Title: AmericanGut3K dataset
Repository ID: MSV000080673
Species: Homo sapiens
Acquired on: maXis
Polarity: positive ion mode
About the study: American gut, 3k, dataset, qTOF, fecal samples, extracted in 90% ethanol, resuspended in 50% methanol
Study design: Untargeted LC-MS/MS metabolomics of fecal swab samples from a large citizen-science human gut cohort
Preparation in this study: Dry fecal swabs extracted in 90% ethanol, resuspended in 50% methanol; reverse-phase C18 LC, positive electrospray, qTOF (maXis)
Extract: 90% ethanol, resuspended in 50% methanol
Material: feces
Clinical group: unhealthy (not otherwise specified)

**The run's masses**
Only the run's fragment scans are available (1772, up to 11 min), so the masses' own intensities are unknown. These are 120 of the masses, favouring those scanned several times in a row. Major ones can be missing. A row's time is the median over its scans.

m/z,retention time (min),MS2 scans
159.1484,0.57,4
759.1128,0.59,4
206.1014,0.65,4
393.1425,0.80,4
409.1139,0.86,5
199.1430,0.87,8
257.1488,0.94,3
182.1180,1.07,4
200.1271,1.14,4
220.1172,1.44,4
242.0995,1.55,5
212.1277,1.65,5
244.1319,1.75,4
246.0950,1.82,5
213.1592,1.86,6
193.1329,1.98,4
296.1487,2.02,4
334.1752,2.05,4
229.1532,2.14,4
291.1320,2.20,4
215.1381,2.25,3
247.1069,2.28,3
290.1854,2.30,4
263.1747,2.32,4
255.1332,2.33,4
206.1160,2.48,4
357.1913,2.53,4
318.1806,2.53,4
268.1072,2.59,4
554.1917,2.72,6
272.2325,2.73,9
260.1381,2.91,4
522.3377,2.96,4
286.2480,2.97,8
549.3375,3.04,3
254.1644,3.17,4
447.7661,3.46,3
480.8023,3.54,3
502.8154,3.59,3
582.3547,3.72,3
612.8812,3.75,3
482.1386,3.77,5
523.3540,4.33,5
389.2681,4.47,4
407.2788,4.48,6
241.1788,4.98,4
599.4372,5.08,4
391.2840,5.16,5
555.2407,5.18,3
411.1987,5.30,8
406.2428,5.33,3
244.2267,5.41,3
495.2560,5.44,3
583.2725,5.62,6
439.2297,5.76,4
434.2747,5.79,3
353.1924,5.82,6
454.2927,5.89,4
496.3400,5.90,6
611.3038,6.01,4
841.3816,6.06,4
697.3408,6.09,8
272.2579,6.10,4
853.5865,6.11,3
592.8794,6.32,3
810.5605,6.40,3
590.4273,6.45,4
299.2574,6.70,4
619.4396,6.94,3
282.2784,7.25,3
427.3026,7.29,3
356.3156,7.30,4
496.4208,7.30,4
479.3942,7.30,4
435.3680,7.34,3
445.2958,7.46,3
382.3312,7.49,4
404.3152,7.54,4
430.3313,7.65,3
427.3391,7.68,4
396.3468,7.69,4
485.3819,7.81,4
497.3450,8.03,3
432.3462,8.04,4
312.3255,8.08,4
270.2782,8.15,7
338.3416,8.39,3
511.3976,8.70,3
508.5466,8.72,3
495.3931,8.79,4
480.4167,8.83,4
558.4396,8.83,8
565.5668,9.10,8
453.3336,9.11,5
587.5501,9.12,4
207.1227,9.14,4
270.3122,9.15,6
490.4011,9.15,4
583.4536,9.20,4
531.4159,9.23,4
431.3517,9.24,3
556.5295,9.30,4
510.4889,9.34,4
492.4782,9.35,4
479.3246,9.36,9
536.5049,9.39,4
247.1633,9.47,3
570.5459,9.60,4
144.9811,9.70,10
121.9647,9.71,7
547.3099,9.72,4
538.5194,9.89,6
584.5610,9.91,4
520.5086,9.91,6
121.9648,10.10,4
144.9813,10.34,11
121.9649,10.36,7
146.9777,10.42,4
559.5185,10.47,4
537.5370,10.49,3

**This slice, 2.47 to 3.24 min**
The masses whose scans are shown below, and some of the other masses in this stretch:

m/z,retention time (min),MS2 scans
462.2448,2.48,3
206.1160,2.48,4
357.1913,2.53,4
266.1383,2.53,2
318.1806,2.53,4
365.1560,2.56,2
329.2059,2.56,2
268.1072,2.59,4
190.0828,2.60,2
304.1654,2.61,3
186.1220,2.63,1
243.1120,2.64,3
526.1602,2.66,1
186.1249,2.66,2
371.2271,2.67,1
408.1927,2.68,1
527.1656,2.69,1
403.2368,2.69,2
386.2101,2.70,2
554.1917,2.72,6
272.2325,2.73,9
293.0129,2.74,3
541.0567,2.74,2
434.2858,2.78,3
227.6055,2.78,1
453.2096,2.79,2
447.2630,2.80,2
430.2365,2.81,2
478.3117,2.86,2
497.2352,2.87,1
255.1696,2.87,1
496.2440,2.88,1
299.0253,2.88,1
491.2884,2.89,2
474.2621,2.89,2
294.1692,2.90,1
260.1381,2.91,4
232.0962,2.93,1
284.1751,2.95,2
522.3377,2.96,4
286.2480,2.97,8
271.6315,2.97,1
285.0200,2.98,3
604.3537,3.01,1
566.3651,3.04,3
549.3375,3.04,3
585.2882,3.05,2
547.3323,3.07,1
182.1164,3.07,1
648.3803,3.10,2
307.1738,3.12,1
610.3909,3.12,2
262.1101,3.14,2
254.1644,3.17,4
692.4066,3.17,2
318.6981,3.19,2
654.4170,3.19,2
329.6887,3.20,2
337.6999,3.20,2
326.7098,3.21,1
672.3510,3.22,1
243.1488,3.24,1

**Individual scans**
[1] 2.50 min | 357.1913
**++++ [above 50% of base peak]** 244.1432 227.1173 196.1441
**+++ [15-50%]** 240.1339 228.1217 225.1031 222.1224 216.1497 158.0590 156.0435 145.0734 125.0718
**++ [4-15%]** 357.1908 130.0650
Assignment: Ion C19H25N4O3+, likely [M+H]+ of C19H24N4O3; structure open.
Peak assignments:
- 357.1908 C19H25N4O3+ (precursor)
- 244.1432 C14H18N3O+
- 240.1339 C11H18N3O3+
- 227.1173 C14H15N2O+
- 222.1224 C11H16N3O2+
- 216.1497 C15H20O+•
- 158.0590 C10H8NO+
- 156.0435 C10H6NO+
- 130.0650 C9H8N+

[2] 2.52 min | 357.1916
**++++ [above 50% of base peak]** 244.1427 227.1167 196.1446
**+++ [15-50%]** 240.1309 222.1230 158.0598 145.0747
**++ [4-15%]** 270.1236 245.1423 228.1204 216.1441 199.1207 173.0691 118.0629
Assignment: Ion C19H25N4O3+, likely [M+H]+ of C19H24N4O3; structure open.
Peak assignments:
- 244.1427 C14H18N3O+
- 227.1167 C14H15N2O+
- 222.1230 C11H16N3O2+
- 199.1207 C13H15N2+
- 173.0691 C10H9N2O+
- 158.0598 C10H8NO+
- 145.0747 C9H9N2+

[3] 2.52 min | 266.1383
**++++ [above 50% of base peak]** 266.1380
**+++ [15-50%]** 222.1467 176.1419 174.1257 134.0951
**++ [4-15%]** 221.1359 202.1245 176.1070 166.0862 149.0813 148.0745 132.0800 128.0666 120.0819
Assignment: Ion formula C14H20NO4+; adduct and structure open.

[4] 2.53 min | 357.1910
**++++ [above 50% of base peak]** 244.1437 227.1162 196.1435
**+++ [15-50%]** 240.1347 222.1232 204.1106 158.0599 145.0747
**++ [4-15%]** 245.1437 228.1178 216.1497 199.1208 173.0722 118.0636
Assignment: Ion C19H25N4O3+, likely [M+H]+ of C19H24N4O3; structure open.
Peak assignments:
- 244.1437 C14H18N3O+
- 240.1347 C14H16N4+•
- 227.1162 C14H15N2O+
- 216.1497 C15H20O+•
- 199.1208 C13H15N2+
- 196.1435 C10H18N3O+
- 158.0599 C10H8NO+
- 145.0747 C9H9N2+
- 118.0636 C8H8N+

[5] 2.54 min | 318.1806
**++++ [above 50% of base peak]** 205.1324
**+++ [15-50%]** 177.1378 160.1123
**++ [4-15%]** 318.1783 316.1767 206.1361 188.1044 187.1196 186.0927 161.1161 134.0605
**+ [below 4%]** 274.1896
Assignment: Ion formula probably C17H24N3O3+.
Peak assignments:
- 318.1783 C17H24N3O3+ (precursor)
- 205.1324 C12H17N2O+
- 177.1378 C11H17N2+

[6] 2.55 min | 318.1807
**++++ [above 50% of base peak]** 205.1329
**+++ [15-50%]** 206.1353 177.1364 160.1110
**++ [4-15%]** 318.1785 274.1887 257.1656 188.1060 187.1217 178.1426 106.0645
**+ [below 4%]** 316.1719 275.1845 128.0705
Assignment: Ion formula probably C17H24N3O3+.
Peak assignments:
- 318.1785 C17H24N3O3+ (precursor)
- 274.1887 C16H24N3O+ loss of CO2
- 205.1329 C12H17N2O+
- 188.1060 C12H14NO+
- 187.1217 C12H15N2+
- 177.1364 C11H17N2+
- 160.1110 C11H14N+
- 106.0645 C7H8N+

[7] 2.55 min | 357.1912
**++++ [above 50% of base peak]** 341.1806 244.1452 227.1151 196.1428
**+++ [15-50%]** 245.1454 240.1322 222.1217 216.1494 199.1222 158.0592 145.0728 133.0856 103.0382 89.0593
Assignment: Ion C19H25N4O3+, likely [M+H]+ of C19H24N4O3; structure open.
Peak assignments:
- 244.1452 C16H20O2+•
- 240.1322 C11H18N3O3+
- 227.1151 C14H15N2O+
- 222.1217 C11H16N3O2+
- 216.1494 C15H20O+•
- 199.1222 C13H15N2+
- 196.1428 C10H18N3O+
- 158.0592 C10H8NO+
- 103.0382 C4H7O3+

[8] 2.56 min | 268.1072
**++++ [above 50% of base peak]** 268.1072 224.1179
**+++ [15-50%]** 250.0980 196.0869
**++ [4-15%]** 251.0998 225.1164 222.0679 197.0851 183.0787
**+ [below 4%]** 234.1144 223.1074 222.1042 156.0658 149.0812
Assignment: Ion formula probably C15H14N3O2+. A better scan would help confirm this.
Peak assignments:
- 268.1072 C15H14N3O2+ (precursor)
- 224.1179 C14H14N3+ loss of CO2
- 196.0869 C14H12O+•
- 183.0787 C13H11O+ loss of C2H3N3O

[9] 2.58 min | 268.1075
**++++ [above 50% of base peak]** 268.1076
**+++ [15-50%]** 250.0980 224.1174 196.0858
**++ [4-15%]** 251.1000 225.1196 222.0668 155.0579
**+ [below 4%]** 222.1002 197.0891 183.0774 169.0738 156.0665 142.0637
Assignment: Ion C15H14N3O2+, likely [M+H]+ of C15H13N3O2; structure open.
Peak assignments:
- 268.1076 C15H14N3O2+ (precursor)
- 224.1174 C14H14N3+ loss of CO2
- 222.1002 C14H12N3+ loss of CH2O2
- 196.0858 C12H10N3+ loss of C3H4O2
- 142.0637 C10H8N+
Structure candidates for C15H13N3O2 [M+H]+, most likely first:
- O=C(O)c1c(-c2c[nH]c3ccccc23)nc2n1CCC2 (in silico) 0.13
- something else 0.87

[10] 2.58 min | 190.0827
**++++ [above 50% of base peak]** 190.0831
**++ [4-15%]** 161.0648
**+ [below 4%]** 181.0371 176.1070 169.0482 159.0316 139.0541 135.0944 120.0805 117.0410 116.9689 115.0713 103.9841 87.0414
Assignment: By mass alone: 120.0805 C8H10N+. No formula scored well. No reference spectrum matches.

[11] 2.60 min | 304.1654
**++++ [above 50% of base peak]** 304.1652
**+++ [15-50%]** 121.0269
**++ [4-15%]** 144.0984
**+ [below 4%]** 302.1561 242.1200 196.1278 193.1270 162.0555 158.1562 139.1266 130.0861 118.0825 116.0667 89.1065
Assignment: Ion formula probably C16H22N3O3+.
Peak assignments:
- 304.1652 C16H22N3O3+ (precursor)
- 130.0861 C6H12NO2+
- 121.0269 C7H5O2+
- 89.1065 C4H13N2+
Structure candidates for C16H21N3O3 [M+H]+, most likely first:
- N-[1-(4-acetamidobenzoyl)piperidin-4-yl]acetamide, CC(=O)Nc1ccc(C(=O)N2CCC(NC(C)=O)CC2)cc1 0.04
- CC(=O)Nc1ccc(C(=O)NC2CCCCC2NC=O)cc1 (in silico) 0.04
- 4-acetamido-N-(1-acetylpiperidin-4-yl)benzamide, CC(=O)Nc1ccc(C(=O)NC2CCN(C(C)=O)CC2)cc1 0.04
- something else 0.88

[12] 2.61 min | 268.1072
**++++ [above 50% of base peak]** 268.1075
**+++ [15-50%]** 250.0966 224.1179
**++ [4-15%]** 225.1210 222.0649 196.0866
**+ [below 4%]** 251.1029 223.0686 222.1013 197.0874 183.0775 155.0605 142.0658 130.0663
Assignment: Ion formula probably C15H14N3O2+. A better scan would help confirm this.

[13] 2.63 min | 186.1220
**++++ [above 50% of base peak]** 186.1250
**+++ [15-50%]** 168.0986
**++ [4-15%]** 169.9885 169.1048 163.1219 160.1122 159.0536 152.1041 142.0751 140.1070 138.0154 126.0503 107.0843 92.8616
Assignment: No formula scored well. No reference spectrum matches.

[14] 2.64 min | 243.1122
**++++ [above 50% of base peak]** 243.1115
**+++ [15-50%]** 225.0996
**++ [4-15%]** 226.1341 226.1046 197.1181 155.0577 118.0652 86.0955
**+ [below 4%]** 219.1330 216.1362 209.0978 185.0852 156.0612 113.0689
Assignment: Ion C14H15N2O2+, likely [M+H]+ of C14H14N2O2; structure open.
Peak assignments:
- 243.1115 C14H15N2O2+ (precursor)
- 225.0996 C14H13N2O+ loss of H2O
- 118.0652 C8H8N+
Structure candidates for C14H14N2O2 [M+H]+, most likely first:
- nixylic acid, Cc1cccc(Nc2ncccc2C(=O)O)c1C 0.10
- something else 0.90

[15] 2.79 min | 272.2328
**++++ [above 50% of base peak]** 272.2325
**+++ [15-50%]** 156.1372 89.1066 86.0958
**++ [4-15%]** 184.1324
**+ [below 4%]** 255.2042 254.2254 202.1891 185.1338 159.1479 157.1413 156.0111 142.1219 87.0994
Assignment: Level 4: C14H30N3O2+.
Peak assignments:
- 272.2325 C14H30N3O2+ (precursor)
- 255.2042 C14H27N2O2+ loss of NH3
- 202.1891 C10H24N3O+ loss of C4H6O
- 184.1324 C10H18NO2+ loss of C4H12N2
- 159.1479 C8H19N2O+
- 156.1372 C9H18NO+
- 142.1219 C8H16NO+
- 89.1066 C4H13N2+
- 86.0958 C5H12N+

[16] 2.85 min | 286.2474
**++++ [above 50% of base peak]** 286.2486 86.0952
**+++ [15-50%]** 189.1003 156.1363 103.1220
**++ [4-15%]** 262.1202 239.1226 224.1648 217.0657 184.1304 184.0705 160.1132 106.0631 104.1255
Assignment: By mass alone: 103.1220 C5H15N2+, 86.0952 C5H12N+. No formula scored well. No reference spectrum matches.

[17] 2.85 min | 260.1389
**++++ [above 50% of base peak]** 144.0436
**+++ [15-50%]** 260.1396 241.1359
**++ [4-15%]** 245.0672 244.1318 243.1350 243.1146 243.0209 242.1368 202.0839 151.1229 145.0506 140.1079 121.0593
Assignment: Ion C14H18N3O2+, likely [M+H]+ of C14H17N3O2; structure open.
Peak assignments:
- 260.1396 C14H18N3O2+ (precursor)
- 202.0839 C12H12NO2+ loss of C2H6N2
- 151.1229 C9H15N2+
- 144.0436 C9H6NO+

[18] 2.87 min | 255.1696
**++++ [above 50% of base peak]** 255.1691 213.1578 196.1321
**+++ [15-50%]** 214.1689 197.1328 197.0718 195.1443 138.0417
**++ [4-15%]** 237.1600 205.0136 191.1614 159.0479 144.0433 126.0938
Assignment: Ion C13H23N2O3+, likely [M+H]+ of C13H22N2O3; structure open.

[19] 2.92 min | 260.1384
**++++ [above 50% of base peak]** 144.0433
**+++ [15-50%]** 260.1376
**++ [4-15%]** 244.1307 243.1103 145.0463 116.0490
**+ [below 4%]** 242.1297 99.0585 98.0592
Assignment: Ion C14H18N3O2+, likely [M+H]+ of C14H17N3O2; structure open.
Peak assignments:
- 260.1376 C14H18N3O2+ (precursor)
- 243.1103 C14H15N2O2+ loss of NH3
- 144.0433 C9H6NO+
- 116.0490 C8H6N+

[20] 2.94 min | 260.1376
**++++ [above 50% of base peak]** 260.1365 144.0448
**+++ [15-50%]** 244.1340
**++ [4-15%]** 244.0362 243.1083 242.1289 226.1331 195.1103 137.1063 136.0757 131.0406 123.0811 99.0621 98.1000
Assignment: Ion formula C14H18N3O2+; adduct and structure open. A better scan would help confirm this.

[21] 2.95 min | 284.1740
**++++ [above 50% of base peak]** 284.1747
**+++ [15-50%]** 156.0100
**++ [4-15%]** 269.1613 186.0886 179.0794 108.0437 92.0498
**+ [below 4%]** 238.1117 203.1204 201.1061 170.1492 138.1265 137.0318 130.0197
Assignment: By mass alone: 138.1265 C9H16N+, 108.0437 C6H6NO+. No formula scored well. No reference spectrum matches.

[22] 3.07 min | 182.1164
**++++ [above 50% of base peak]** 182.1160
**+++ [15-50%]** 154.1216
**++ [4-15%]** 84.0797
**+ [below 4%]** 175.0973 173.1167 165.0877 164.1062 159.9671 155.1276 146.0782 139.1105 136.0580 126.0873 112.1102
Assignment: Ion formula probably C10H16NO2+.
Peak assignments:
- 182.1160 C10H16NO2+ (precursor)
- 164.1062 C10H14NO+ loss of H2O
- 154.1216 C9H16NO+ loss of CO
- 139.1105 C9H15O+ loss of HNCO
- 84.0797 C5H10N+ loss of C5H6O2

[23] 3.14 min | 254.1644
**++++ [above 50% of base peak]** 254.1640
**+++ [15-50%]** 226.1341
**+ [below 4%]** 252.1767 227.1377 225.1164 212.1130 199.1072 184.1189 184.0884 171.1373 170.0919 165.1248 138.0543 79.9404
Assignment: Ion formula probably C16H20N3+.

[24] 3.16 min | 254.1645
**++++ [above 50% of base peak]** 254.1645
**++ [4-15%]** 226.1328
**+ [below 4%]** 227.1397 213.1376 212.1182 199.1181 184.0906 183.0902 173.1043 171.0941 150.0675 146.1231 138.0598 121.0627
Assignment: Ion C16H20N3+, likely [M+H]+ of C16H19N3; structure open.
Peak assignments:
- 254.1645 C16H20N3+ (precursor)
- 226.1328 C14H16N3+ loss of C2H4
- 213.1376 C14H17N2+ loss of C2H3N
- 183.0902 C12H11N2+ loss of C4H9N

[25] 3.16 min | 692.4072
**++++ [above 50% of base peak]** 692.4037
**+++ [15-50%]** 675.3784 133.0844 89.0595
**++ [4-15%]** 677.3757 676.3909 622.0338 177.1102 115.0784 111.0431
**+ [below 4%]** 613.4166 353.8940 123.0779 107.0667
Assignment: Ion C30H62NO16+, likely [M+NH4]+ of C30H58O16; structure open. A better scan would help confirm this.
Peak assignments:
- 692.4037 C30H62NO16+ (precursor)
- 675.3784 C30H59O16+ loss of NH3
- 133.0844 C6H13O3+
- 111.0431 C6H7O2+
- 89.0595 C4H9O2+
Structure candidates for C30H58O16 [M+NH4]+, most likely first:
- OCCOCCOCCOCCOCCOCCOC1COC2C(OCCOCCOCCOCCOCCOCCO)COC12 (in silico) 0.07
- O=C(O)CCCCC(=O)OCCOCCOCCOCCOCCOCCOCCOCCOCCOCCOCCOCCO 0.03
- O=C(CCCCC(=O)OCCOCCOCCOCCOCCOCCO)OCCOCCOCCOCCOCCOCCO (in silico) 0.03
- something else 0.87

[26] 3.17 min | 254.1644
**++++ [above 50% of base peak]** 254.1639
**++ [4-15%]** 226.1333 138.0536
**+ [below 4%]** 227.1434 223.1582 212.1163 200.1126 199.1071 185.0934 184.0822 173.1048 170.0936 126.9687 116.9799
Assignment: Ion C16H20N3+, likely [M+H]+ of C16H19N3; structure open.
Peak assignments:
- 254.1639 C16H20N3+ (precursor)
- 226.1333 C14H16N3+ loss of C2H4
- 212.1163 C13H14N3+ loss of C3H6

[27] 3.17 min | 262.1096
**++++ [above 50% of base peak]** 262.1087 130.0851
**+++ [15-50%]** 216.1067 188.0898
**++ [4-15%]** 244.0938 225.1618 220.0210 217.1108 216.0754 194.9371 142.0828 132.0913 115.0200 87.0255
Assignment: Ion formula probably C11H20NO4S+. A better scan would help confirm this.
Peak assignments:
- 262.1087 C11H20NO4S+ (precursor)
- 188.0898 C8H14NO4+ loss of C3H6S
- 130.0851 C6H12NO2+
- 115.0200 C5H7OS+
- 87.0255 C4H7S+
Structure candidates for C11H19NO4S [M+H]+, most likely first:
- CCOC(=O)CC1(C)NC(C(=O)O)C(C)(C)S1 0.12
- something else 0.88

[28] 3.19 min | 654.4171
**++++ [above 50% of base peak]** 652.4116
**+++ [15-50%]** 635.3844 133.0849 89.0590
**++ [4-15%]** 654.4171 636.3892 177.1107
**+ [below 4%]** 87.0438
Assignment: [M+NH4]+ of C28H58O15, probably HO-PEG14-OH, OCCOCCOCCOCCOCCOCCOCCOCCOCCOCCOCCOCCOCCOCCO. What was isolated is the M+2 isotope of that ion.

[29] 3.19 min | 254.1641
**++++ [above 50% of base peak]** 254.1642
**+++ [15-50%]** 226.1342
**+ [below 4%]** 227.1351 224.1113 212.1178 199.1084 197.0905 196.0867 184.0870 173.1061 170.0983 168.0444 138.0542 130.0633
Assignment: Ion formula probably C16H20N3+.

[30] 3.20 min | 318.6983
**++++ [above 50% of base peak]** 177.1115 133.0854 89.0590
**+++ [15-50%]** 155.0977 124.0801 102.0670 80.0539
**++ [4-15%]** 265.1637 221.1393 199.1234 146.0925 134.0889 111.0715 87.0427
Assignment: By mass alone: 89.0590 C4H9O2+, 87.0427 C4H7O2+. Commonly read as 89.0590 (polyethylene glycol unit), though other structures fit. No formula scored well. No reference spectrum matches.

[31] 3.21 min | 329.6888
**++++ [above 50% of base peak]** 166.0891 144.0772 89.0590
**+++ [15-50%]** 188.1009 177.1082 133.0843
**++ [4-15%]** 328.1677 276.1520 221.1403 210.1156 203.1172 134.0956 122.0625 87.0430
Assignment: By mass alone: 89.0590 C4H9O2+, 87.0430 C4H7O2+. Commonly read as 89.0590 (polyethylene glycol unit), though other structures fit. No formula scored well. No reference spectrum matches.

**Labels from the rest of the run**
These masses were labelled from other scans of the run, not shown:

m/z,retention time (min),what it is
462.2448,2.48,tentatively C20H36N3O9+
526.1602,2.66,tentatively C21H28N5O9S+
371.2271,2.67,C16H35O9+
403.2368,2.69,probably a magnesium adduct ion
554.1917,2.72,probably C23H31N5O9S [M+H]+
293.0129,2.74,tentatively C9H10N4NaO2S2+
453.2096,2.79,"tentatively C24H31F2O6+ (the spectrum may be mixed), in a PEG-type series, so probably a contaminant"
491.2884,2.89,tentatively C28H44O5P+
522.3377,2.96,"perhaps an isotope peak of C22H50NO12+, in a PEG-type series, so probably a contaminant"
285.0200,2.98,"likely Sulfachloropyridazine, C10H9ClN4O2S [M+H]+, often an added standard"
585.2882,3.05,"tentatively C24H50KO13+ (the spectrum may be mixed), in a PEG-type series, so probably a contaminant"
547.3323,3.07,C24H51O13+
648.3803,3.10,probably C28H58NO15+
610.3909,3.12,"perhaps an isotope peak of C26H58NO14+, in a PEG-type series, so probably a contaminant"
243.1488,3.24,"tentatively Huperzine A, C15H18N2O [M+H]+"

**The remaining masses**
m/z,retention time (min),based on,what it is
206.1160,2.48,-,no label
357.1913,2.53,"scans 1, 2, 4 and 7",probably C19H24N4O3 [M+H]+
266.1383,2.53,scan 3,probably C14H20NO4+
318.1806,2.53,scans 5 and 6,tentatively C17H24N3O3+
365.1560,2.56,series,"probably a PEG-type polymer or detergent, in a series 44.026 Da apart in neutral mass"
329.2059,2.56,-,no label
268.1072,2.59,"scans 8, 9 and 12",probably C15H13N3O2 [M+H]+
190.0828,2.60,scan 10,no label
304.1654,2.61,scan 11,tentatively C16H22N3O3+
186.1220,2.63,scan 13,no label
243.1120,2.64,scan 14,probably C14H14N2O2 [M+H]+
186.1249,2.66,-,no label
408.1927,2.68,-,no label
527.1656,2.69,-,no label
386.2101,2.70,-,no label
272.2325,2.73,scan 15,C14H30N3O2+
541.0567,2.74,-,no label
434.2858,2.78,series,"probably a PEG-type polymer or detergent, in a series 44.026 Da apart in neutral mass"
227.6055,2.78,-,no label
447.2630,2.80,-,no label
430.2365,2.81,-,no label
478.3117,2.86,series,"probably a PEG-type polymer or detergent, in a series 44.026 Da apart in neutral mass"
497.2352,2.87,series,"probably a PEG-type polymer or detergent, in a series 44.026 Da apart in neutral mass"
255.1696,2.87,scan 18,probably C13H22N2O3 [M+H]+
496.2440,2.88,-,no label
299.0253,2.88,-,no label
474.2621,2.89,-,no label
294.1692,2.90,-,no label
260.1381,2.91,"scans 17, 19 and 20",probably C14H17N3O2 [M+H]+
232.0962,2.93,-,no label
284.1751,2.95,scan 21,no label
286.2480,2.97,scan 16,no label
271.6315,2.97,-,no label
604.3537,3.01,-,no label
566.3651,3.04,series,"probably a PEG-type polymer or detergent, in a series 44.026 Da apart in neutral mass"
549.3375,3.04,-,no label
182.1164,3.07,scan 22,tentatively C10H16NO2+
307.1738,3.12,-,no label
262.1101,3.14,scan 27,tentatively C11H20NO4S+
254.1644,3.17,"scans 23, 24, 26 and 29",probably C16H19N3 [M+H]+
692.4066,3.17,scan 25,probably C30H58O16 [M+NH4]+
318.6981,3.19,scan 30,no label
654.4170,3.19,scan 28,"perhaps an isotope peak of C28H62NO15+, in a PEG-type series, so probably a contaminant"
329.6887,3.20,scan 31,no label
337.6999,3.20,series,"probably a PEG-type polymer or detergent, in a series 44.026 Da apart in neutral mass"
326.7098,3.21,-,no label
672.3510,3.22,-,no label